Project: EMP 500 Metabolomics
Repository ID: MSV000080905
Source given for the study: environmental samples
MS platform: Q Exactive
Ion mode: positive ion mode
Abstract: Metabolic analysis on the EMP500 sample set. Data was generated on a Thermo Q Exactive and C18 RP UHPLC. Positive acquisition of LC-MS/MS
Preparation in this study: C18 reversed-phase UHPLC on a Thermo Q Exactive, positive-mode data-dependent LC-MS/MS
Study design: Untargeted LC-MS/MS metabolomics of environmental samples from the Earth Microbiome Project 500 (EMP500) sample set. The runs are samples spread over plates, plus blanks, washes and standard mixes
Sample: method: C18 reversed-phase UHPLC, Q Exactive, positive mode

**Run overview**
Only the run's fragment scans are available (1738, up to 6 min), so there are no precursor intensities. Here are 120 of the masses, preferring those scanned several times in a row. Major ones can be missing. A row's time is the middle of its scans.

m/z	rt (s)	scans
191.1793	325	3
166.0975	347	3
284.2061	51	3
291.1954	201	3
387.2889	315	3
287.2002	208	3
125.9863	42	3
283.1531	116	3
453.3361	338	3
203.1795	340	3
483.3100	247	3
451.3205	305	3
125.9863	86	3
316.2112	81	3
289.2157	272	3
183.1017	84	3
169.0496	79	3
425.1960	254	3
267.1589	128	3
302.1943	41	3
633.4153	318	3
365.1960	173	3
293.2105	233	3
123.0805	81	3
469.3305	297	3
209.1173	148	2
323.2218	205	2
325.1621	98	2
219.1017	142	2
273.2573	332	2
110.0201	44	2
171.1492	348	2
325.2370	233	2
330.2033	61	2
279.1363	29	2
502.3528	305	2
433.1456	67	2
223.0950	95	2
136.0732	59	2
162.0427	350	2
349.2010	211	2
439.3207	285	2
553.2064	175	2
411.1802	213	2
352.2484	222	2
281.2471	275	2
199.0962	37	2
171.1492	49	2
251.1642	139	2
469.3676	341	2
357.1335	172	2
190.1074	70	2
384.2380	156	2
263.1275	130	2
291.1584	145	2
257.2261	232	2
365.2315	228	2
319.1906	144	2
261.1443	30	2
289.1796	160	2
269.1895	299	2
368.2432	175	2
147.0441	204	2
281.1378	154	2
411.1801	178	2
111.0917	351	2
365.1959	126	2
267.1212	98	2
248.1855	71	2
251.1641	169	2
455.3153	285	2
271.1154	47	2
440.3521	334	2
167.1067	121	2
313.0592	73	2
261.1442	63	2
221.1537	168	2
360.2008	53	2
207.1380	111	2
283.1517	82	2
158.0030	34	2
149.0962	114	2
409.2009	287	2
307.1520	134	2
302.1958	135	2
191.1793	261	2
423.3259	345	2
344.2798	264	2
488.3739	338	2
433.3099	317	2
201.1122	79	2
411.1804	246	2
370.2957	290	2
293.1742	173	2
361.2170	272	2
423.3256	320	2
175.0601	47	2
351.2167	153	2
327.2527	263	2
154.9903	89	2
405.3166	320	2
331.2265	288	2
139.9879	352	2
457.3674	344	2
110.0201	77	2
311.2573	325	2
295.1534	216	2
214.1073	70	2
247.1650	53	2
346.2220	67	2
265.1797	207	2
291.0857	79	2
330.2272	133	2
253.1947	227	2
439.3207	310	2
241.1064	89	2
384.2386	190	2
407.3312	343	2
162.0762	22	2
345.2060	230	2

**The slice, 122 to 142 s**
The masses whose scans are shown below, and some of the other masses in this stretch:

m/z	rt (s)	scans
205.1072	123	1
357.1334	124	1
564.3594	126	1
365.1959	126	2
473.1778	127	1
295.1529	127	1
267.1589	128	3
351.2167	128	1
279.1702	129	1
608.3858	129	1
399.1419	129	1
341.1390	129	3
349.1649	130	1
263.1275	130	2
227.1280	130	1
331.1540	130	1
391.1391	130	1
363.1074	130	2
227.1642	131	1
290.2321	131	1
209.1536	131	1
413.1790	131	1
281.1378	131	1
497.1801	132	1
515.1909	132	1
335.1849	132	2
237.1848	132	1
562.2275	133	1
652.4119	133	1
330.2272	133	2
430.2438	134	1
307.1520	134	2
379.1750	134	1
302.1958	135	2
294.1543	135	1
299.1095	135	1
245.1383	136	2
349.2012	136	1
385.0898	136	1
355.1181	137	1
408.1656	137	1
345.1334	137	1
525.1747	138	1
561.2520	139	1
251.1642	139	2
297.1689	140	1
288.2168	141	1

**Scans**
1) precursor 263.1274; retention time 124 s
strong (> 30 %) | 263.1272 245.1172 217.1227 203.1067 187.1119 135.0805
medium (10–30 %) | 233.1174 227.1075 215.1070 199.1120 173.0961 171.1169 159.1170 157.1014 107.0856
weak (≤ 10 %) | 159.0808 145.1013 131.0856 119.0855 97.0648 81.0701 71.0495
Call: Composition C15H19O4+; not identified further.
Assigned peaks: 263.1272 precursor; 245.1172 C15H17O3+ loss of H2O; 233.1174 C14H17O3+ loss of CH2O; 227.1075 C15H15O2+ loss of 2 H2O; 217.1227 C14H17O2+ loss of CH2O2; 215.1070 C14H15O2+ loss of CH4O2; 203.1067 C13H15O2+ loss of C2H4O2; 199.1120 C14H15O+ loss of CH2O2 + H2O; 187.1119 C13H15O+ loss of C2H4O3; 173.0961 C12H13O+ loss of C3H6O3; 171.1169 C13H15+ loss of C2H4O4; 159.0808 C11H11O+ loss of C4H8O3; 157.1014 C12H13+ loss of C3H6O4; 135.0805 C9H11O+ loss of C6H8O3; 119.0855 C9H11+ loss of C6H8O4; 107.0856 C8H11+ loss of C7H8O4; 97.0648 C6H9O+ loss of C9H10O3; 81.0701 C6H9+ loss of C9H10O4; 71.0495 C4H7O+ loss of C11H12O3

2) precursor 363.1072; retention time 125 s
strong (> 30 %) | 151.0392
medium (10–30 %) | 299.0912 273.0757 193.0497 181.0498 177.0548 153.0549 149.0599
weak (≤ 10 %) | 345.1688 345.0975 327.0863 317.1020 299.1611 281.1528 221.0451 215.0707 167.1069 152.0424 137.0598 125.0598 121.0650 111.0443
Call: C18H19O8+; most likely C18H18O8 as [M+H]+. No structure assigned.
Assigned peaks: 345.0975 C18H17O7+ loss of H2O; 327.0863 C18H15O6+ loss of 2 H2O; 317.1020 C17H17O6+ loss of CH2O2; 299.0912 C17H15O5+ loss of CH2O2 + H2O; 273.0757 C15H13O5+ loss of C3H6O3; 221.0451 C11H9O5+ loss of C7H10O3; 215.0707 C13H11O3+ loss of C5H8O5; 193.0497 C10H9O4+ loss of C8H10O4; 181.0498 C9H9O4+ loss of C9H10O4; 177.0548 C10H9O3+ loss of C8H10O5; 167.1069 C10H15O2+ loss of C8H4O6; 153.0549 C8H9O3+; 151.0392 C8H7O3+; 149.0599 C9H9O2+; 137.0598 C8H9O2+; 125.0598 C7H9O2+; 121.0650 C8H9O+; 111.0443 C6H7O2+

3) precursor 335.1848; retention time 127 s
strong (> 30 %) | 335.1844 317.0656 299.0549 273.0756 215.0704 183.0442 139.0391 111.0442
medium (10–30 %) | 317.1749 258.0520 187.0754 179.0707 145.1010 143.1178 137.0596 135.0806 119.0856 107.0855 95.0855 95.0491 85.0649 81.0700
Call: Tentative composition C19H27O5+.
Assigned peaks: 335.1844 precursor; 317.1749 C19H25O4+ loss of H2O; 187.0754 C12H11O2+ loss of C7H16O3; 183.0442 C12H7O2+; 179.0707 C10H11O3+ loss of C9H16O2; 139.0391 C7H7O3+ loss of C12H20O2; 137.0596 C8H9O2+ loss of C11H18O3; 135.0806 C9H11O+; 119.0856 C9H11+; 111.0442 C6H7O2+; 107.0855 C8H11+; 95.0855 C7H11+; 95.0491 C6H7O+; 85.0649 C5H9O+; 81.0700 C6H9+

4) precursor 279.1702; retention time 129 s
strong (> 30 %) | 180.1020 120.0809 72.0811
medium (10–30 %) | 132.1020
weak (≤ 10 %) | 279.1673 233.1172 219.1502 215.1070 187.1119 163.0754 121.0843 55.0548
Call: [M+H]+ of C15H22N2O3; a weak lead is COC(=O)C(Cc1ccccc1)NC(=O)C(N)C(C)C or something close to it. Likely class: Carboxylic acids and derivatives.
Assigned peaks: 279.1673 precursor; 180.1020 C10H14NO2+ loss of C5H9NO; 132.1020 C6H14NO2+ loss of C9H9NO; 120.0809 C8H10N+ loss of C7H13NO3; 72.0811 C4H10N+

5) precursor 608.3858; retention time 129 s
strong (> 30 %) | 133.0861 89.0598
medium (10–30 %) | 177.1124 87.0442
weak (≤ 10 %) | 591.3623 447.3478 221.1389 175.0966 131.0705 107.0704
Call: Level 3: C26H54O14 | [M+NH4]+ | HO-PEG13-OH or isomer | OCCOCCOCCOCCOCCOCCOCCOCCOCCOCCOCCOCCOCCO.
Assigned peaks: 221.1389 C10H21O5+; 177.1124 C8H17O4+; 89.0598 C4H9O2+; 87.0442 C4H7O2+

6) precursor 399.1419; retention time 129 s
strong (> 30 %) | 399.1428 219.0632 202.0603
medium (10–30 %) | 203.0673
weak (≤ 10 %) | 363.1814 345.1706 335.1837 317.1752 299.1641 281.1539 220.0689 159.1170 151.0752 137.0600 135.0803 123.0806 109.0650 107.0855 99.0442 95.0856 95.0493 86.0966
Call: [M+Na]+ of C20H24O7; a weak lead is COc1cc(C(O)C(CO)Oc2ccc(C=CCO)cc2OC)ccc1O or something close to it.
Chance of each structure for C20H24O7 [M+Na]+: COc1cc(C(O)C(CO)Oc2ccc(C=CCO)cc2OC)ccc1O (0.30); COc1cc(C(Oc2ccc(C=CCO)cc2OC)C(O)CO)ccc1O (0.11); none of these (0.59)
Assigned peaks: 399.1428 precursor; 281.1539 C19H21O2+ loss of CH3NaO5; 219.0632 C10H12NaO4+ loss of C10H12O3; 203.0673 C10H12NaO3+ loss of C10H12O4; 202.0603 C10H11NaO3+•; 151.0752 C9H11O2+; 137.0600 C8H9O2+; 135.0803 C9H11O+; 123.0806 C8H11O+; 109.0650 C7H9O+; 107.0855 C8H11+; 99.0442 C5H7O2+; 95.0856 C7H11+; 95.0493 C6H7O+

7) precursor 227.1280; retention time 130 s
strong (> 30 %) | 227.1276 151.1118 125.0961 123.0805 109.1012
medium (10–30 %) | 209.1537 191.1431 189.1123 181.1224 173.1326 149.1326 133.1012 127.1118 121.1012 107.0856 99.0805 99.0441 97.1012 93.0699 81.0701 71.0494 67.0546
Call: Composition C12H19O4+; not identified further.
Assigned peaks: 227.1276 precursor; 189.1123 C9H17O4+ loss of C3H2; 181.1224 C11H17O2+ loss of CH2O2; 151.1118 C10H15O+ loss of C2H4O3; 149.1326 C11H17+ loss of CH2O4; 127.1118 C8H15O+ loss of C4H4O3; 125.0961 C8H13O+ loss of C4H6O3; 123.0805 C8H11O+ loss of C4H8O3; 109.1012 C8H13+ loss of C4H6O4; 107.0856 C8H11+ loss of C4H8O4; 99.0805 C6H11O+ loss of C6H8O3; 99.0441 C5H7O2+ loss of C7H12O2; 97.1012 C7H13+ loss of C5H6O4; 93.0699 C7H9+ loss of C5H10O4; 81.0701 C6H9+ loss of C6H10O4; 71.0494 C4H7O+ loss of C8H12O3; 67.0546 C5H7+ loss of C7H12O4

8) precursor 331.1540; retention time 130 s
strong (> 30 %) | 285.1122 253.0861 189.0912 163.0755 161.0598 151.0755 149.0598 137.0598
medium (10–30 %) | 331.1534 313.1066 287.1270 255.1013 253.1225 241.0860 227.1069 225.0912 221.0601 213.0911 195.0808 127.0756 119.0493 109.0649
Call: Composition C19H23O5+; not identified further.
Assigned peaks: 331.1534 precursor; 287.1270 C17H19O4+ loss of C2H4O; 285.1122 C17H17O4+ loss of C2H6O; 255.1013 C16H15O3+ loss of C3H8O2; 253.1225 C17H17O2+ loss of C2H6O3; 253.0861 C16H13O3+; 241.0860 C15H13O3+ loss of C4H10O2; 227.1069 C15H15O2+ loss of C4H8O3; 225.0912 C15H13O2+ loss of C4H10O3; 213.0911 C14H13O2+ loss of C5H10O3; 195.0808 C14H11O+ loss of C5H12O4; 189.0912 C12H13O2+ loss of C7H10O3; 163.0755 C10H11O2+ loss of C9H12O3; 161.0598 C10H9O2+ loss of C9H14O3; 151.0755 C9H11O2+ loss of C10H12O3; 149.0598 C9H9O2+ loss of C10H14O3; 137.0598 C8H9O2+ loss of C11H14O3; 127.0756 C7H11O2+; 119.0493 C8H7O+; 109.0649 C7H9O+

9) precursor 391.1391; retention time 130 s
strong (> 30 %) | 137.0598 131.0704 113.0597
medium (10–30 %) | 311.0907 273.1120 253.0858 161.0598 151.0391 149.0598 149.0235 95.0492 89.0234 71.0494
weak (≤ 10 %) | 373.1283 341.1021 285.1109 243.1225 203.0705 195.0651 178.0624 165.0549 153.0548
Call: C20H23O8+; most likely C20H22O8 as [M+H]+. No structure assigned.
Chance of each structure for C20H22O8 [M+H]+: Prinsepiol, COc1cc(C2OCC3(O)C(c4ccc(O)c(OC)c4)OCC23O)ccc1O (0.21); COc1cc(C2Oc3c(OC)cc(C(=O)C(O)CO)cc3C2CO)ccc1O (0.06); none of these (0.73)
Assigned peaks: 373.1283 C20H21O7+ loss of H2O; 341.1021 C19H17O6+; 311.0907 C18H15O5+; 285.1109 C17H17O4+ loss of C3H6O4; 273.1120 C16H17O4+ loss of C4H6O4; 253.0858 C16H13O3+ loss of C4H10O5; 243.1225 C12H19O5+ loss of C8H4O3; 203.0705 C12H11O3+ loss of C8H12O5; 195.0651 C10H11O4+ loss of C10H12O4; 165.0549 C9H9O3+; 161.0598 C10H9O2+; 153.0548 C8H9O3+; 151.0391 C8H7O3+; 149.0598 C9H9O2+; 149.0235 C8H5O3+; 137.0598 C8H9O2+; 131.0704 C6H11O3+; 113.0597 C6H9O2+; 95.0492 C6H7O+; 89.0234 C3H5O3+; 71.0494 C4H7O+

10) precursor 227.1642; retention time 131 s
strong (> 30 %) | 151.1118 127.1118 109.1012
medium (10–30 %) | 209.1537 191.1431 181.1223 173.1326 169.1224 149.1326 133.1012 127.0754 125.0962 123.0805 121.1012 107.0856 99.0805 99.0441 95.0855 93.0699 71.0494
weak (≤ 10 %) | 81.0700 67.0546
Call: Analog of 7-methylidene-10-oxo-4-propan-2-ylundec-5-enoic acid (C=C(C=CC(CCC(=O)O)C(C)C)CCC(C)=O); mass difference -26.0157, -C2H2. So [M+H]+ of C13H22O3. Treat the relationship as a lead only.
Assigned peaks: 209.1537 C13H21O2+ loss of H2O; 191.1431 C13H19O+ loss of 2 H2O; 169.1224 C10H17O2+ loss of C3H6O; 151.1118 C10H15O+ loss of C3H8O2; 149.1326 C11H17+ loss of C2H6O3; 127.1118 C8H15O+ loss of C5H8O2; 127.0754 C7H11O2+ loss of C6H12O; 123.0805 C8H11O+ loss of C5H12O2; 109.1012 C8H13+ loss of C5H10O3; 107.0856 C8H11+ loss of C5H12O3; 99.0441 C5H7O2+ loss of C8H16O; 95.0855 C7H11+ loss of C6H12O3; 93.0699 C7H9+ loss of C6H14O3; 81.0700 C6H9+ loss of C7H14O3; 71.0494 C4H7O+ loss of C9H16O2; 67.0546 C5H7+ loss of C8H16O3

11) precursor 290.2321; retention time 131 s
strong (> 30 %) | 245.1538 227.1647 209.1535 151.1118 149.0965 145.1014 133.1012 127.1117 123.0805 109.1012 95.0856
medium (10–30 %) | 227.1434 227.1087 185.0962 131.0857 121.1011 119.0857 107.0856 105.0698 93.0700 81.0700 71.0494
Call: Tentative composition C15H32NO4+.
Assigned peaks: 227.1647 C13H23O3+; 209.1535 C13H21O2+; 151.1118 C10H15O+; 149.0965 C10H13O+; 127.1117 C8H15O+ loss of C7H17NO3; 123.0805 C8H11O+; 119.0857 C9H11+; 109.1012 C8H13+; 107.0856 C8H11+; 105.0698 C8H9+; 95.0856 C7H11+; 93.0700 C7H9+; 81.0700 C6H9+; 71.0494 C4H7O+

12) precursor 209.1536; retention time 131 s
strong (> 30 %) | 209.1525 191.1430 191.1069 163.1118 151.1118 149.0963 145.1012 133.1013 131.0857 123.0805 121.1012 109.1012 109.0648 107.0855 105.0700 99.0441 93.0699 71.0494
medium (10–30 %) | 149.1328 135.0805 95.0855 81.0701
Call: Comes out with scan 10, and together they fit one molecule, C13H22O3, as [M+H]+ there and [M+H-H2O]+ here. The ion is then C13H21O2+.
Assigned peaks: 209.1525 precursor; 191.1430 C13H19O+ loss of H2O; 163.1118 C11H15O+ loss of C2H6O; 151.1118 C10H15O+ loss of C3H6O; 149.1328 C11H17+ loss of C2H4O2; 149.0963 C10H13O+ loss of C3H8O; 135.0805 C9H11O+ loss of C4H10O; 123.0805 C8H11O+ loss of C5H10O; 109.1012 C8H13+ loss of C5H8O2; 109.0648 C7H9O+ loss of C6H12O; 107.0855 C8H11+ loss of C5H10O2; 105.0700 C8H9+ loss of C5H12O2; 99.0441 C5H7O2+ loss of C8H14; 95.0855 C7H11+ loss of C6H10O2; 93.0699 C7H9+ loss of C6H12O2; 81.0701 C6H9+ loss of C7H12O2; 71.0494 C4H7O+ loss of C9H14O

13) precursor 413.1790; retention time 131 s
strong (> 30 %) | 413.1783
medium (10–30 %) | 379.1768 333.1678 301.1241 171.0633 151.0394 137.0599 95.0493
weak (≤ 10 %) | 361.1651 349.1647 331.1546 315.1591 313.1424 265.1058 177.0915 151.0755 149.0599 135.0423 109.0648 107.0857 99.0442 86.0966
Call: Losses from the precursor: CH2O2 + H2O to 349.1647. Small ions: 107.0857 C8H11+, 99.0442 C5H7O2+, 95.0493 C6H7O+, 86.0966 C5H12N+. Commonly read as 86.0966 (leucine or isoleucine immonium), though other structures fit. No confident formula. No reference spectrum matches.

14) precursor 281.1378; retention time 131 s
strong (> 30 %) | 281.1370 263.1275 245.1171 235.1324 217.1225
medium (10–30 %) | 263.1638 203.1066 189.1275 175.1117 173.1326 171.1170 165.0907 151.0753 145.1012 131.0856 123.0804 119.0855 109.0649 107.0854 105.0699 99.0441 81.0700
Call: Composition C15H21O5+; not identified further.
Assigned peaks: 281.1370 precursor; 263.1275 C15H19O4+ loss of H2O; 245.1171 C15H17O3+ loss of 2 H2O; 235.1324 C14H19O3+ loss of CH2O2; 217.1225 C14H17O2+ loss of CH2O2 + H2O; 203.1066 C13H15O2+ loss of C2H6O3; 189.1275 C13H17O+ loss of C2H4O4; 175.1117 C12H15O+ loss of C3H6O4; 171.1170 C13H15+ loss of C2H6O5; 165.0907 C10H13O2+ loss of C5H8O3; 151.0753 C9H11O2+ loss of C6H10O3; 123.0804 C8H11O+ loss of C7H10O4; 119.0855 C9H11+ loss of C6H10O5; 109.0649 C7H9O+ loss of C8H12O4; 107.0854 C8H11+ loss of C7H10O5; 105.0699 C8H9+ loss of C7H12O5; 99.0441 C5H7O2+ loss of C10H14O3; 81.0700 C6H9+

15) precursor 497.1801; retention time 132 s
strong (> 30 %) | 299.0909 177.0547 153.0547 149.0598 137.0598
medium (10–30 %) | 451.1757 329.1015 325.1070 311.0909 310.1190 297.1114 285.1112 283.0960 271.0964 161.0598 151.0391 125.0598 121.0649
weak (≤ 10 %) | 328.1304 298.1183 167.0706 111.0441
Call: C27H29O9+; most likely C27H28O9 as [M+H]+. No structure assigned.
Assigned peaks: 451.1757 C26H27O7+ loss of CH2O2; 329.1015 C18H17O6+ loss of C9H12O3; 325.1070 C19H17O5+ loss of C8H12O4; 311.0909 C18H15O5+ loss of C9H14O4; 310.1190 C19H18O4+•; 299.0909 C17H15O5+ loss of C10H14O4; 297.1114 C18H17O4+; 285.1112 C17H17O4+; 283.0960 C17H15O4+; 271.0964 C16H15O4+; 177.0547 C10H9O3+; 167.0706 C9H11O3+; 161.0598 C10H9O2+; 153.0547 C8H9O3+; 151.0391 C8H7O3+; 149.0598 C9H9O2+; 137.0598 C8H9O2+; 125.0598 C7H9O2+; 121.0649 C8H9O+; 111.0441 C6H7O2+

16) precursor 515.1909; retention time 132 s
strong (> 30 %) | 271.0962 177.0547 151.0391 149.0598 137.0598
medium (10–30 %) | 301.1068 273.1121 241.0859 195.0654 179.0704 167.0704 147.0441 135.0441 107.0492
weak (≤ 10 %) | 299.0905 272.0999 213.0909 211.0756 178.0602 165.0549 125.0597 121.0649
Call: C27H31O10+; most likely C27H30O10 as [M+H]+. No structure assigned.
Chance of each structure for C27H30O10 [M+H]+: COc1cc(C(CO)C(=O)c2ccc(OC(CO)C(O)c3ccc(O)c(OC)c3)c(OC)c2)ccc1O (0.34); none of these (0.66)
Assigned peaks: 301.1068 C17H17O5+; 299.0905 C17H15O5+; 273.1121 C16H17O4+; 271.0962 C16H15O4+; 241.0859 C15H13O3+; 213.0909 C14H13O2+; 211.0756 C14H11O2+; 195.0654 C10H11O4+; 179.0704 C10H11O3+; 177.0547 C10H9O3+; 167.0704 C9H11O3+; 165.0549 C9H9O3+; 151.0391 C8H7O3+; 149.0598 C9H9O2+; 147.0441 C9H7O2+; 137.0598 C8H9O2+; 135.0441 C8H7O2+; 125.0597 C7H9O2+; 121.0649 C8H9O+; 107.0492 C7H7O+

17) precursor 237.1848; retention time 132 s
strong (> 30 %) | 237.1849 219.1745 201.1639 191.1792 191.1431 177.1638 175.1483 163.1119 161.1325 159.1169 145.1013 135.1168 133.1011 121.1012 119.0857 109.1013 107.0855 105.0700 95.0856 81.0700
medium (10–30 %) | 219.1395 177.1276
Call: Composition C15H25O2+; not identified further.
Assigned peaks: 237.1849 precursor; 219.1745 C15H23O+ loss of H2O; 201.1639 C15H21+ loss of 2 H2O; 191.1792 C14H23+ loss of CH2O2; 191.1431 C13H19O+ loss of C2H6O; 177.1638 C13H21+ loss of C2H4O2; 177.1276 C12H17O+ loss of C3H8O; 175.1483 C13H19+ loss of C2H6O2; 163.1119 C11H15O+ loss of C4H10O; 161.1325 C12H17+ loss of C3H8O2; 119.0857 C9H11+ loss of C6H14O2; 109.1013 C8H13+ loss of C7H12O2; 107.0855 C8H11+ loss of C7H14O2; 105.0700 C8H9+ loss of C7H16O2; 95.0856 C7H11+ loss of C8H14O2; 81.0700 C6H9+ loss of C9H16O2

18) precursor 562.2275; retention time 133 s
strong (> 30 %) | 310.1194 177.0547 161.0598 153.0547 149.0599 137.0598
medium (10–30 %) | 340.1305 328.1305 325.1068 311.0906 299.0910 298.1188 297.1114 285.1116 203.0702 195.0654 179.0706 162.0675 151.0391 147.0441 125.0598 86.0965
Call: Composition C28H36NO11+; not identified further.
Assigned peaks: 340.1305 C20H20O5+•; 328.1305 C19H20O5+•; 325.1068 C19H17O5+; 311.0906 C18H15O5+; 310.1194 C19H18O4+•; 299.0910 C17H15O5+; 298.1188 C18H18O4+•; 297.1114 C18H17O4+; 285.1116 C17H17O4+; 203.0702 C12H11O3+; 195.0654 C10H11O4+; 179.0706 C10H11O3+; 177.0547 C10H9O3+; 162.0675 C10H10O2+•; 161.0598 C10H9O2+; 153.0547 C8H9O3+; 151.0391 C8H7O3+; 149.0599 C9H9O2+; 147.0441 C9H7O2+; 137.0598 C8H9O2+; 125.0598 C7H9O2+

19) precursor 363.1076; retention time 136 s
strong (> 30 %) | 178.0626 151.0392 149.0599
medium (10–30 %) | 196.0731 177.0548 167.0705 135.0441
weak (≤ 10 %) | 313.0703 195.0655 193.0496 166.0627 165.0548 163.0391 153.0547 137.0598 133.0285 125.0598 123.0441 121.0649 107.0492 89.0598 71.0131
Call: C18H19O8+; most likely C18H18O8 as [M+H]+. No structure assigned.
Chance of each structure for C18H18O8 [M+H]+: COc1cc(C(=O)C(CO)Oc2ccc(C(=O)O)cc2OC)ccc1O (in silico) (0.18); none of these (0.82)
Assigned peaks: 313.0703 C17H13O6+; 196.0731 C10H12O4+•; 195.0655 C10H11O4+ loss of C8H8O4; 193.0496 C10H9O4+ loss of C8H10O4; 178.0626 C10H10O3+•; 177.0548 C10H9O3+ loss of C8H10O5; 167.0705 C9H11O3+ loss of C9H8O5; 165.0548 C9H9O3+ loss of C9H10O5; 163.0391 C9H7O3+; 153.0547 C8H9O3+; 151.0392 C8H7O3+; 149.0599 C9H9O2+; 137.0598 C8H9O2+; 135.0441 C8H7O2+; 133.0285 C8H5O2+; 125.0598 C7H9O2+; 123.0441 C7H7O2+; 121.0649 C8H9O+; 107.0492 C7H7O+; 89.0598 C4H9O2+; 71.0131 C3H3O2+

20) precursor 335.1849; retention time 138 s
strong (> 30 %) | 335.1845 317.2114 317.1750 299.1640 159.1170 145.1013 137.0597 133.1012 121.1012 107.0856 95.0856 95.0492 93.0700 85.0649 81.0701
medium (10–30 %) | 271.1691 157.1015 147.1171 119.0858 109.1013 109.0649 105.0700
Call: Composition C19H27O5+; not identified further.
Assigned peaks: 335.1845 precursor; 317.1750 C19H25O4+ loss of H2O; 299.1640 C19H23O3+ loss of 2 H2O; 271.1691 C18H23O2+ loss of CH2O2 + H2O; 157.1015 C12H13+ loss of C7H14O5; 137.0597 C8H9O2+ loss of C11H18O3; 119.0858 C9H11+; 109.1013 C8H13+; 109.0649 C7H9O+; 107.0856 C8H11+; 105.0700 C8H9+; 95.0856 C7H11+; 95.0492 C6H7O+; 93.0700 C7H9+; 85.0649 C5H9O+; 81.0701 C6H9+

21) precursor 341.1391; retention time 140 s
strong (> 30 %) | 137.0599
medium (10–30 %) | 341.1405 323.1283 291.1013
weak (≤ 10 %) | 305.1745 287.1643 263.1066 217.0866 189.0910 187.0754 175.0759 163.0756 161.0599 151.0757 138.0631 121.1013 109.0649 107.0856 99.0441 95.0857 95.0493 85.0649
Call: Composition C20H21O5+; not identified further.
Chance of each structure: pinoresinol, COc1cc(C2OCC3C(c4ccc(O)c(OC)c4)OCC23)ccc1O as [M+H-H2O]+ (0.23); COc1cc(C2OCC3C(c4ccc5c(c4)CO5)OCC23)ccc1O as [M+H]+ (0.03); none of these (0.74)
Assigned peaks: 341.1405 precursor; 323.1283 C20H19O4+ loss of H2O; 291.1013 C19H15O3+; 263.1066 C18H15O2+ loss of C2H6O3; 189.0910 C12H13O2+ loss of C8H8O3; 187.0754 C12H11O2+ loss of C8H10O3; 175.0759 C11H11O2+ loss of C9H10O3; 163.0756 C10H11O2+ loss of C10H10O3; 161.0599 C10H9O2+ loss of C10H12O3; 151.0757 C9H11O2+ loss of C11H10O3; 137.0599 C8H9O2+; 109.0649 C7H9O+; 107.0856 C8H11+; 99.0441 C5H7O2+; 95.0857 C7H11+; 95.0493 C6H7O+

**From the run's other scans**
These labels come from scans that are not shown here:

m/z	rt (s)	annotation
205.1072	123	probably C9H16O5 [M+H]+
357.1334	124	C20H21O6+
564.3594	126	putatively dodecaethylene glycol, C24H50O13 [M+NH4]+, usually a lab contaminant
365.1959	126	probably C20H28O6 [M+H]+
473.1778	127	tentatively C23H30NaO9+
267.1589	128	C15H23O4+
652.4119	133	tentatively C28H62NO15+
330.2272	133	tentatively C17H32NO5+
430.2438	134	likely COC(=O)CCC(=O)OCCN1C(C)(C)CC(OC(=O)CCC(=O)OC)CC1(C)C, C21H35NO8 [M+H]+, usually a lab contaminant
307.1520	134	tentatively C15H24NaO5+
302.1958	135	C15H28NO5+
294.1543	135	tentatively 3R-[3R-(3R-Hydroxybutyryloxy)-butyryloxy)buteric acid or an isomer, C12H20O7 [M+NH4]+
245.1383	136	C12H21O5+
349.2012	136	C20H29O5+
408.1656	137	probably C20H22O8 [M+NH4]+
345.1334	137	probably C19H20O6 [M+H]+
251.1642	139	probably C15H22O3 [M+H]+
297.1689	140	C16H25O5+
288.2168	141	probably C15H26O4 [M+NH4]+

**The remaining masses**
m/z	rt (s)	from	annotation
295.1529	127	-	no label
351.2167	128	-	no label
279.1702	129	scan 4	tentatively COC(=O)C(Cc1ccccc1)NC(=O)C(N)C(C)C or an isomer, C15H22N2O3 [M+H]+
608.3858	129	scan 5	tentatively HO-PEG13-OH or an isomer, C26H54O14 [M+NH4]+, usually a lab contaminant
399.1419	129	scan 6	tentatively COc1cc(C(O)C(CO)Oc2ccc(C=CCO)cc2OC)ccc1O or an isomer, C20H24O7 [M+Na]+
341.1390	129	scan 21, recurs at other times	C20H21O5+ (perhaps background, or a peak's tail)
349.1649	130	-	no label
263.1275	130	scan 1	C15H19O4+
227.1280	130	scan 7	C12H19O4+
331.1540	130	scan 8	C19H23O5+
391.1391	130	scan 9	probably C20H22O8 [M+H]+
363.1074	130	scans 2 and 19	probably C18H18O8 [M+H]+
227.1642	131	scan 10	probably C13H22O3 [M+H]+
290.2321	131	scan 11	tentatively C15H32NO4+
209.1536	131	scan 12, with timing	probably [M+H-H2O]+ of the molecule that gives 227.1642 (C13H22O3)
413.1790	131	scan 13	no label
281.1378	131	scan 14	C15H21O5+
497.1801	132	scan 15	probably C27H28O9 [M+H]+
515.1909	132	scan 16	probably C27H30O10 [M+H]+
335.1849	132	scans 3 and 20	tentatively C19H27O5+
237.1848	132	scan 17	C15H25O2+
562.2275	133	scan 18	C28H36NO11+
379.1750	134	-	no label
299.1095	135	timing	probably [M+Na]+ of the molecule that gives 294.1543 (C12H20O7)
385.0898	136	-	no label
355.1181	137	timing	probably [M+H-2H2O]+ of the molecule that gives 408.1656 (C20H22O8)
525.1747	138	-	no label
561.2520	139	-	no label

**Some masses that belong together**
- At 131 s, 2 masses probably come from one molecule, C13H22O3: 227.1642 [M+H]+ and 209.1536 [M+H-H2O]+.
- At 135 s, 2 masses probably come from one molecule, tentatively 3R-[3R-(3R-Hydroxybutyryloxy)-butyryloxy)buteric acid or an isomer (C12H20O7): 294.1543 [M+NH4]+ and 299.1095 [M+Na]+.
- At 137 s, 2 masses probably come from one molecule, C20H22O8: 408.1656 [M+NH4]+ and 355.1181 [M+H-2H2O]+.